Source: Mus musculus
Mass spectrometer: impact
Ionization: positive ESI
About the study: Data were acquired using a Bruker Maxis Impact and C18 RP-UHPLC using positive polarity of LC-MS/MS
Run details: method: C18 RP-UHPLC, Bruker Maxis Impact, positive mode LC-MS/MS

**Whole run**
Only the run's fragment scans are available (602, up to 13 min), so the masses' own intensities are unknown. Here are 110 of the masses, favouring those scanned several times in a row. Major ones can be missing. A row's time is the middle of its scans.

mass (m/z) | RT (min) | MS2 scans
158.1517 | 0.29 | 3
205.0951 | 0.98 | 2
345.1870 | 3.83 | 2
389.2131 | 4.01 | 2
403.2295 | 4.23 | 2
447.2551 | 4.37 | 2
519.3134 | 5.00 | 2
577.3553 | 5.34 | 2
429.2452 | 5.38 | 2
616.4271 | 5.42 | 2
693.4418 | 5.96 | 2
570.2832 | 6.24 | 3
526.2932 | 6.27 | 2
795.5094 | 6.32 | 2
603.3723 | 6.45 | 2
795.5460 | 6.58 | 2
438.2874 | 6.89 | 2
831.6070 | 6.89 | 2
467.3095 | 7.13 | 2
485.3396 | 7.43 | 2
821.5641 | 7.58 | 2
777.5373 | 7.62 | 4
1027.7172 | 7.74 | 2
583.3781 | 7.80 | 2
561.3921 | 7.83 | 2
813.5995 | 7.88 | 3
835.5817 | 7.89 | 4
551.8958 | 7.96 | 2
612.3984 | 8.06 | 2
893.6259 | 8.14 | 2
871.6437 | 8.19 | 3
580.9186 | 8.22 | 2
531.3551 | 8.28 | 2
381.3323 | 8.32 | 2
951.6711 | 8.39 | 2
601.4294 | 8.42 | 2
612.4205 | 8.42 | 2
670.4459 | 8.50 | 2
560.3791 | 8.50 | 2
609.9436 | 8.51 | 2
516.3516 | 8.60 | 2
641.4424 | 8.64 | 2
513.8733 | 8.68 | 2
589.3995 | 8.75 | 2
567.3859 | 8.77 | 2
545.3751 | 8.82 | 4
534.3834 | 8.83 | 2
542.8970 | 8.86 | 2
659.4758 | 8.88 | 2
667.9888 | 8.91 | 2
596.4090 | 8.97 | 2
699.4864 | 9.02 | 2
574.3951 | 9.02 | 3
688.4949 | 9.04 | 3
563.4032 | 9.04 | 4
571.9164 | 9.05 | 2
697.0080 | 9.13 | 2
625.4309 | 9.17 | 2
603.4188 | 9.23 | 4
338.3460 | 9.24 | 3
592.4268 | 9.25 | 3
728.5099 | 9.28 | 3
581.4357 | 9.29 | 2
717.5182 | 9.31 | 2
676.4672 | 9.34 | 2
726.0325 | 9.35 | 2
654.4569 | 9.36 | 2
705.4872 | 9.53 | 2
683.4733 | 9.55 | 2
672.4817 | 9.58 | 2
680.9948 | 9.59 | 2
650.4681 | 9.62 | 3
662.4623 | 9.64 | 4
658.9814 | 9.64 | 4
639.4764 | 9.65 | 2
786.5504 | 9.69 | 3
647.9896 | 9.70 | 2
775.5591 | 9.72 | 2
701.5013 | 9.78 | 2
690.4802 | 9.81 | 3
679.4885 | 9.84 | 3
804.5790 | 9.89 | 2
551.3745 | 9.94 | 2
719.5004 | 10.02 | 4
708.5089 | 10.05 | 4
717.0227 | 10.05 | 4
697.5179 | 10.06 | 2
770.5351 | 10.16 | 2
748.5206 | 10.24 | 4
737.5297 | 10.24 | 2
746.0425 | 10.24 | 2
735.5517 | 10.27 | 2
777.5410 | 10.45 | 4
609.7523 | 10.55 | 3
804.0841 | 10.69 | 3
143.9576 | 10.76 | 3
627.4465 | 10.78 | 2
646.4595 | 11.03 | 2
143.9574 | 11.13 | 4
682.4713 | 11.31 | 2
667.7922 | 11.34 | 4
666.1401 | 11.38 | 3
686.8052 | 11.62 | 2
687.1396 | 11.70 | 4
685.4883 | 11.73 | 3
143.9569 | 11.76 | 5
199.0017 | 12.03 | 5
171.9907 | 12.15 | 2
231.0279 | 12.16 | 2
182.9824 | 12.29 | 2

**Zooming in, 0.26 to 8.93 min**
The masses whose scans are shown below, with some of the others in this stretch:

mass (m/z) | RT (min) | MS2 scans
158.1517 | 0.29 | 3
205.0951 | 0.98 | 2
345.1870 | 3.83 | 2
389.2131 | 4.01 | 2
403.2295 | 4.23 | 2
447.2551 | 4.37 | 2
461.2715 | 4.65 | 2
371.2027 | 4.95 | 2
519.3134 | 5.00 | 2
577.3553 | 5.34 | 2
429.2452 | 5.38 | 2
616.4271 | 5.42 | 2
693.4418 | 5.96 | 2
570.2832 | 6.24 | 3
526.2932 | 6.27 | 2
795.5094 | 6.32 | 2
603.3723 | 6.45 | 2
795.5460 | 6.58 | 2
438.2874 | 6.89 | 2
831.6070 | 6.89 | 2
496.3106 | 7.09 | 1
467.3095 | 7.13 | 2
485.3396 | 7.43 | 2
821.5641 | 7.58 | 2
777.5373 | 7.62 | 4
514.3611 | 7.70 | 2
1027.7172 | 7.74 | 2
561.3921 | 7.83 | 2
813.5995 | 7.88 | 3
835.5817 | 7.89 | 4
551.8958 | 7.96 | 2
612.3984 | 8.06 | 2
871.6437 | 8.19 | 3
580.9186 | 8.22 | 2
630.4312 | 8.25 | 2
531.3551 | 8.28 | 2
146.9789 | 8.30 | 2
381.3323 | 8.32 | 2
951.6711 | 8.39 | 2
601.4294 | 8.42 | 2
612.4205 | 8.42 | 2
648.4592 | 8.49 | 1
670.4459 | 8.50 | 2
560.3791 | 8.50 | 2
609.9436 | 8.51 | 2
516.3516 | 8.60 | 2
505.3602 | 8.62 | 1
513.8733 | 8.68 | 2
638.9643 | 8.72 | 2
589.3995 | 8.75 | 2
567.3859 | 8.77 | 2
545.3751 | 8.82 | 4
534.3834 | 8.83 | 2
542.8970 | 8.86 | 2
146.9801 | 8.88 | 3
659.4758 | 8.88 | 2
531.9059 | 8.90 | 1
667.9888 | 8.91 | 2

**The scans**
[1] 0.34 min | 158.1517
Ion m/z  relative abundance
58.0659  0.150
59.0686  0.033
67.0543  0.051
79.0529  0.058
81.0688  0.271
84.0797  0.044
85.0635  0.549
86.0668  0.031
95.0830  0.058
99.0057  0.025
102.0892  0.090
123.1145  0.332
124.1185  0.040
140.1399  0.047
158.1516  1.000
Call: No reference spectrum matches. No formula scored well. Precursor loses H2O + NH3 to 123.1145, C4H8 to 102.0892. Fragments with one fitting formula: 84.0797 C5H10N+.

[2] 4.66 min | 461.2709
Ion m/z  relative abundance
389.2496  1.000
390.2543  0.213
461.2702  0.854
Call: C21H42NaO9+; most likely C21H42O9 as [M+Na]+. No structure assigned. (p = 0.78).
Ranked candidates for C21H42O9 [M+Na]+: CC(O)COC(C)COC(C)COC(C)COC(C)COC(C)COCCC(=O)O 24% | CC(O)COC(C)COC(C)COC(C)COC(C)COC(C)COC(C)C(=O)O (in silico) 11% | not listed 65%

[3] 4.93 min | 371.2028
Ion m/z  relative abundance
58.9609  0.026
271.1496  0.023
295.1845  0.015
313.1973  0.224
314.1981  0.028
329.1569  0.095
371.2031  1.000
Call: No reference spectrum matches. Candidate ion formulas, none certain: C14H31N2O9+, score 0.09. Precursor loses C3H6 to 329.1569.

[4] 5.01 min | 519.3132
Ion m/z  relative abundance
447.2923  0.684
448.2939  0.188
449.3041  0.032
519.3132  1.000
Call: C24H48NaO10+; most likely C24H48O10 as [M+Na]+. No structure assigned. (p = 0.85). Likely class: Carboxylic acids and derivatives.
Ranked candidates for C24H48O10 [M+Na]+: CC(O)COC(C)COC(C)COC(C)COC(C)COC(C)COC(C)COCCC(=O)O 22% | CC(O)COC(C)COC(C)COC(C)COC(C)COC(C)COC(C)COC(C)C(=O)O (in silico) 4% | CCCCCCCOCCOCCOCCOCCOCCOCCOCCOCCC(=O)O 3% | CC(CO)OCC(C)OCC(C)OCC(C)OCC(C)OCC(C)OCC(C)OCCC(=O)O (in silico) 3% | not listed 68%

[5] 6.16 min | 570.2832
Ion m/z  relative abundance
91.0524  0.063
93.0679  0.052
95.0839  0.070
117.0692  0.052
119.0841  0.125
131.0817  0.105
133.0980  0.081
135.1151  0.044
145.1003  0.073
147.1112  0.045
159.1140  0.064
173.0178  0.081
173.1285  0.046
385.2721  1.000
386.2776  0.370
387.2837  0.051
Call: The ion is C28H45NO9P+. (p = 0.98). Likely class: Glycerophospholipids. A better scan would help confirm this.
Annotated peaks: 117.0692 = C9H9+ | 119.0841 = C9H11+ | 145.1003 = C11H13+

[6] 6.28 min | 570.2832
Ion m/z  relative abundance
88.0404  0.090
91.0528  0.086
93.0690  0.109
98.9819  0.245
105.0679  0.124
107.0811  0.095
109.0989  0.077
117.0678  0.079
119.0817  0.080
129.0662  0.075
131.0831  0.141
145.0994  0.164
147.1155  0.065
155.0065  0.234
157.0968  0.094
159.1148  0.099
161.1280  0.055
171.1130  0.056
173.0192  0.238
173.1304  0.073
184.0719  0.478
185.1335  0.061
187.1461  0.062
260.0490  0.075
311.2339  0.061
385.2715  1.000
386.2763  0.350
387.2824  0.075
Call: The ion is C28H45NO9P+. A better scan would help confirm this.

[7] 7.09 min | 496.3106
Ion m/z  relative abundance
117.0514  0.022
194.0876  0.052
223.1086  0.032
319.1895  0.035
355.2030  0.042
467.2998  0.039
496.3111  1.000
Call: Ion formula probably C24H48O8P+. The selected precursor is its M+1 isotope peak.

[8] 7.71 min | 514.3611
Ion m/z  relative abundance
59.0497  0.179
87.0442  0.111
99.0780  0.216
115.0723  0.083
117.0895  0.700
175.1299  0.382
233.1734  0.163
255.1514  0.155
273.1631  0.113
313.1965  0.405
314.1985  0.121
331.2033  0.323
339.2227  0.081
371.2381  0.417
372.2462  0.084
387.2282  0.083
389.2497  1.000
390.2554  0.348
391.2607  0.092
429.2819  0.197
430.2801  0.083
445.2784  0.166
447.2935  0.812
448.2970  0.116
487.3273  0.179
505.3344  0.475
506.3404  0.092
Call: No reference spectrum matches. No formula scored well. Fragments with one fitting formula: 87.0442 C4H7O2+, 59.0497 C3H7O+.

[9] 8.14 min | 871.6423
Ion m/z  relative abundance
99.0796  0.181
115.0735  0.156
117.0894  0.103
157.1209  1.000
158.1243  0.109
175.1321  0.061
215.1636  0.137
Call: Ion formula probably C45H91O15+. (p = 0.54).
Ranked candidates for C45H90O15 [M+H]+: C=CCOCC(C)OCC(C)OCC(C)OCC(C)OCC(C)OCC(C)OCC(C)OCC(C)OCC(C)OCC(C)OCC(C)OCC(C)OCC(C)OCC(C)O (in silico) 6% | C=CCOC(C)COC(C)COC(C)COC(C)COC(C)COC(C)COC(C)COC(C)COC(C)COC(C)COC(C)COC(C)COC(C)COC(C)CO (in silico) 4% | not listed 90%
Annotated peaks: 99.0796 = C6H11O+ | 157.1209 = C9H17O2+ | 175.1321 = C9H19O3+ | 215.1636 = C12H23O3+

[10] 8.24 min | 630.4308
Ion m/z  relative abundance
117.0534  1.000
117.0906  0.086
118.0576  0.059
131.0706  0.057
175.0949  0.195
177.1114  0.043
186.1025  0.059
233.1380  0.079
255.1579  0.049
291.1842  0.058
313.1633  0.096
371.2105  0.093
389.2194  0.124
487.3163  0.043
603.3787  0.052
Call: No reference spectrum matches. No formula scored well. Fragments with one fitting formula: 131.0706 C6H11O3+, 117.0534 C5H9O3+.

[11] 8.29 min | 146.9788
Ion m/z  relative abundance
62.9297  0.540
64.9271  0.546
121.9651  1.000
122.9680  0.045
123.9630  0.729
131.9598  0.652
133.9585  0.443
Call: Reads as inorganic or metal-containing ion. (p = 0.80)

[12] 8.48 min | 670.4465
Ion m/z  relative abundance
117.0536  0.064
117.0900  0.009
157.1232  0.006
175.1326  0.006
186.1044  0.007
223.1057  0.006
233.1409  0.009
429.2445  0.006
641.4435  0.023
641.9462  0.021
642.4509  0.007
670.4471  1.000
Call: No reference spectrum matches. No formula scored well. Precursor loses CO to 642.4509. Fragments with one fitting formula: 157.1232 C9H17O2+, 117.0536 C5H9O3+.

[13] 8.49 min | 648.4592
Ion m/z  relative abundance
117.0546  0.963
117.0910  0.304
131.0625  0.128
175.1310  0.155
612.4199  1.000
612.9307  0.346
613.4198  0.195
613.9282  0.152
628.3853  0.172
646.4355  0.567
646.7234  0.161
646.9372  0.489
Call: Ion formula probably C34H67NO8P+.

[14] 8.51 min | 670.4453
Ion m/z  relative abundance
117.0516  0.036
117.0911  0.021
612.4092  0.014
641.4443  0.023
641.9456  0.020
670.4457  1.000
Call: Ion formula probably C34H66NNaO8P+. This ion alone may not settle the call.

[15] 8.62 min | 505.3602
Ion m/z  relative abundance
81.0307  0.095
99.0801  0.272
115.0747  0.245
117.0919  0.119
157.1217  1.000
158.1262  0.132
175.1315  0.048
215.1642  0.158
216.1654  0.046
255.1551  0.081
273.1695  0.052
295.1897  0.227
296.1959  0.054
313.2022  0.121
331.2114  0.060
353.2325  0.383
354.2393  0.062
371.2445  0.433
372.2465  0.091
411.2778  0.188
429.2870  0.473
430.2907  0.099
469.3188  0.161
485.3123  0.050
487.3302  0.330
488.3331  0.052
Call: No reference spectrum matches. Candidate ion formulas, none certain: C29H49N2O5+, score 0.25. Fragments with one fitting formula: 117.0919 C6H13O2+.

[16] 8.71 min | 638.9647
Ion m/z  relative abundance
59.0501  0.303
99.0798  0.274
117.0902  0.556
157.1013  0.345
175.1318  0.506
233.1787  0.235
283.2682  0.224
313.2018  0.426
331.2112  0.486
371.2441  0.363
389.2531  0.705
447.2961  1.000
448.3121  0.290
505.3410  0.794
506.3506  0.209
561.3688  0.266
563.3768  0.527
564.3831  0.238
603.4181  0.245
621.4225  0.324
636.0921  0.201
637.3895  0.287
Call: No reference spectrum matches. No formula scored well. Fragments with one fitting formula: 157.1013 C12H13+, 59.0501 C3H7O+.

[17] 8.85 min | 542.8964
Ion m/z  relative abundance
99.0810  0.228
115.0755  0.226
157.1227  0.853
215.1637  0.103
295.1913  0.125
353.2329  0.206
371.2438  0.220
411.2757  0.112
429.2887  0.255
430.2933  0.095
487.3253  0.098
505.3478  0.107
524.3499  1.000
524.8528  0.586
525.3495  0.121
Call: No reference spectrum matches. No formula scored well. Fragments with one fitting formula: 157.1227 C9H17O2+, 99.0810 C6H11O+.

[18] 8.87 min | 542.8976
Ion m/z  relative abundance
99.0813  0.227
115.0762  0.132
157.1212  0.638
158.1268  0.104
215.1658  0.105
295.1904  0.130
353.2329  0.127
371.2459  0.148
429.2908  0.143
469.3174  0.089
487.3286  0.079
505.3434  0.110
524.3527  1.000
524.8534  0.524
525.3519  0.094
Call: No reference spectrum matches. No formula scored well. Fragments with one fitting formula: 115.0762 C6H11O2+, 99.0813 C6H11O+.

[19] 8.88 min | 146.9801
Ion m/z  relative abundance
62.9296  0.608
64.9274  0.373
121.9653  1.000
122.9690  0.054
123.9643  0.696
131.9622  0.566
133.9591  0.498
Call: Reads as inorganic or metal-containing ion. (p = 0.80)

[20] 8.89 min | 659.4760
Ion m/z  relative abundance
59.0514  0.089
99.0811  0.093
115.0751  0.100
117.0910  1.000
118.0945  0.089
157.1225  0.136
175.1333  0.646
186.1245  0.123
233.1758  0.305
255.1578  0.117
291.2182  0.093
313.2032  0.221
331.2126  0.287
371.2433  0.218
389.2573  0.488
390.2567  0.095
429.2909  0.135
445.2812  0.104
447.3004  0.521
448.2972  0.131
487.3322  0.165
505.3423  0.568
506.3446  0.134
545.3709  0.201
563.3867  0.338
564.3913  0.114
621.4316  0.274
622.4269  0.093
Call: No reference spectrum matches. No formula scored well. Fragments with one fitting formula: 157.1225 C9H17O2+, 99.0811 C6H11O+.

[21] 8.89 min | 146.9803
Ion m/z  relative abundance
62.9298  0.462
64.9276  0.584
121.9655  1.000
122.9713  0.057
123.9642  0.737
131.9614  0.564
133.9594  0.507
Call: Reads as inorganic or metal-containing ion. (p = 0.80)

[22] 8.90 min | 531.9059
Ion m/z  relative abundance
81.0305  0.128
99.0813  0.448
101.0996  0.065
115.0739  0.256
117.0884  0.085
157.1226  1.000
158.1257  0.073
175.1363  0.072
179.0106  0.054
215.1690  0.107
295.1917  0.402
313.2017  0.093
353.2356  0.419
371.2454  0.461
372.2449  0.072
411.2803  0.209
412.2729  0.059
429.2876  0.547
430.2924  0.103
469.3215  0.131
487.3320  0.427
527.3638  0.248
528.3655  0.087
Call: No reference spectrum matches. No formula scored well. Fragments with one fitting formula: 157.1226 C9H17O2+, 99.0813 C6H11O+.

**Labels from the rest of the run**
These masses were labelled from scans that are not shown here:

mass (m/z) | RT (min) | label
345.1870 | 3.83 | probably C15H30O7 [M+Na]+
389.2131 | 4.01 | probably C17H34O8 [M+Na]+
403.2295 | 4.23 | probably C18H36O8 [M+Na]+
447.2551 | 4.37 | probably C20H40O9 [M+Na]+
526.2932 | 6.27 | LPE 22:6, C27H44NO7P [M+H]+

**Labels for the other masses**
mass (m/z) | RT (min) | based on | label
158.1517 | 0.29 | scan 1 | unknown
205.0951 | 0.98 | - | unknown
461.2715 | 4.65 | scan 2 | probably C21H42O9 [M+Na]+
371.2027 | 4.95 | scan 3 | unknown
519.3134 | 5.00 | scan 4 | probably C24H48O10 [M+Na]+
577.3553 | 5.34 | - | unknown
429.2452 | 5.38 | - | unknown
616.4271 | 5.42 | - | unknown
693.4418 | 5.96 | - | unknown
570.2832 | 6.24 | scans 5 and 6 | probably C28H45NO9P+
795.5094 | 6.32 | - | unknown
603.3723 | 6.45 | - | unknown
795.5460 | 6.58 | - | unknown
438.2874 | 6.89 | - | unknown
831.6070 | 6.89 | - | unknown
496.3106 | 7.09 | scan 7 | perhaps an isotope peak of C24H48O8P+
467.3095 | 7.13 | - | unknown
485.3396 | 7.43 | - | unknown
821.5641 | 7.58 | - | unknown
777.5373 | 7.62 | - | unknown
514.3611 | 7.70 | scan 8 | unknown
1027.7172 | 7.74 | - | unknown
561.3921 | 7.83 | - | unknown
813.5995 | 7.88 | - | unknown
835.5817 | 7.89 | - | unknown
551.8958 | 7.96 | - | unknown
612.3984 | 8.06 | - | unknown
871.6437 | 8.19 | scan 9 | tentatively C45H91O15+
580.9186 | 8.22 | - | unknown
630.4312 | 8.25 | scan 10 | unknown
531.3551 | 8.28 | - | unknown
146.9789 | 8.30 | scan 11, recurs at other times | probably an inorganic or metal-containing ion (perhaps background, or a peak's tail)
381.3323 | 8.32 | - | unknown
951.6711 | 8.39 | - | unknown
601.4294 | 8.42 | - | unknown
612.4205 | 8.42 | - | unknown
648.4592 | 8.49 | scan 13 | tentatively C34H67NO8P+
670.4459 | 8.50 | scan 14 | tentatively C34H66NNaO8P+
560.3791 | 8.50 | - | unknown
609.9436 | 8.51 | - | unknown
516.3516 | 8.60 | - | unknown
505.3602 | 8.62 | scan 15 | unknown
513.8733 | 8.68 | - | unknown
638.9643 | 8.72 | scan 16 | unknown
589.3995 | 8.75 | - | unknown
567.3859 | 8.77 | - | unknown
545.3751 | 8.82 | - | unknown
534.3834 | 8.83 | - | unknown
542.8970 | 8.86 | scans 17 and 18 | unknown
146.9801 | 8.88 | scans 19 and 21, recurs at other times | probably an inorganic or metal-containing ion (perhaps background, or a peak's tail)
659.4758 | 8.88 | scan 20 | unknown
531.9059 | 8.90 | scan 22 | unknown
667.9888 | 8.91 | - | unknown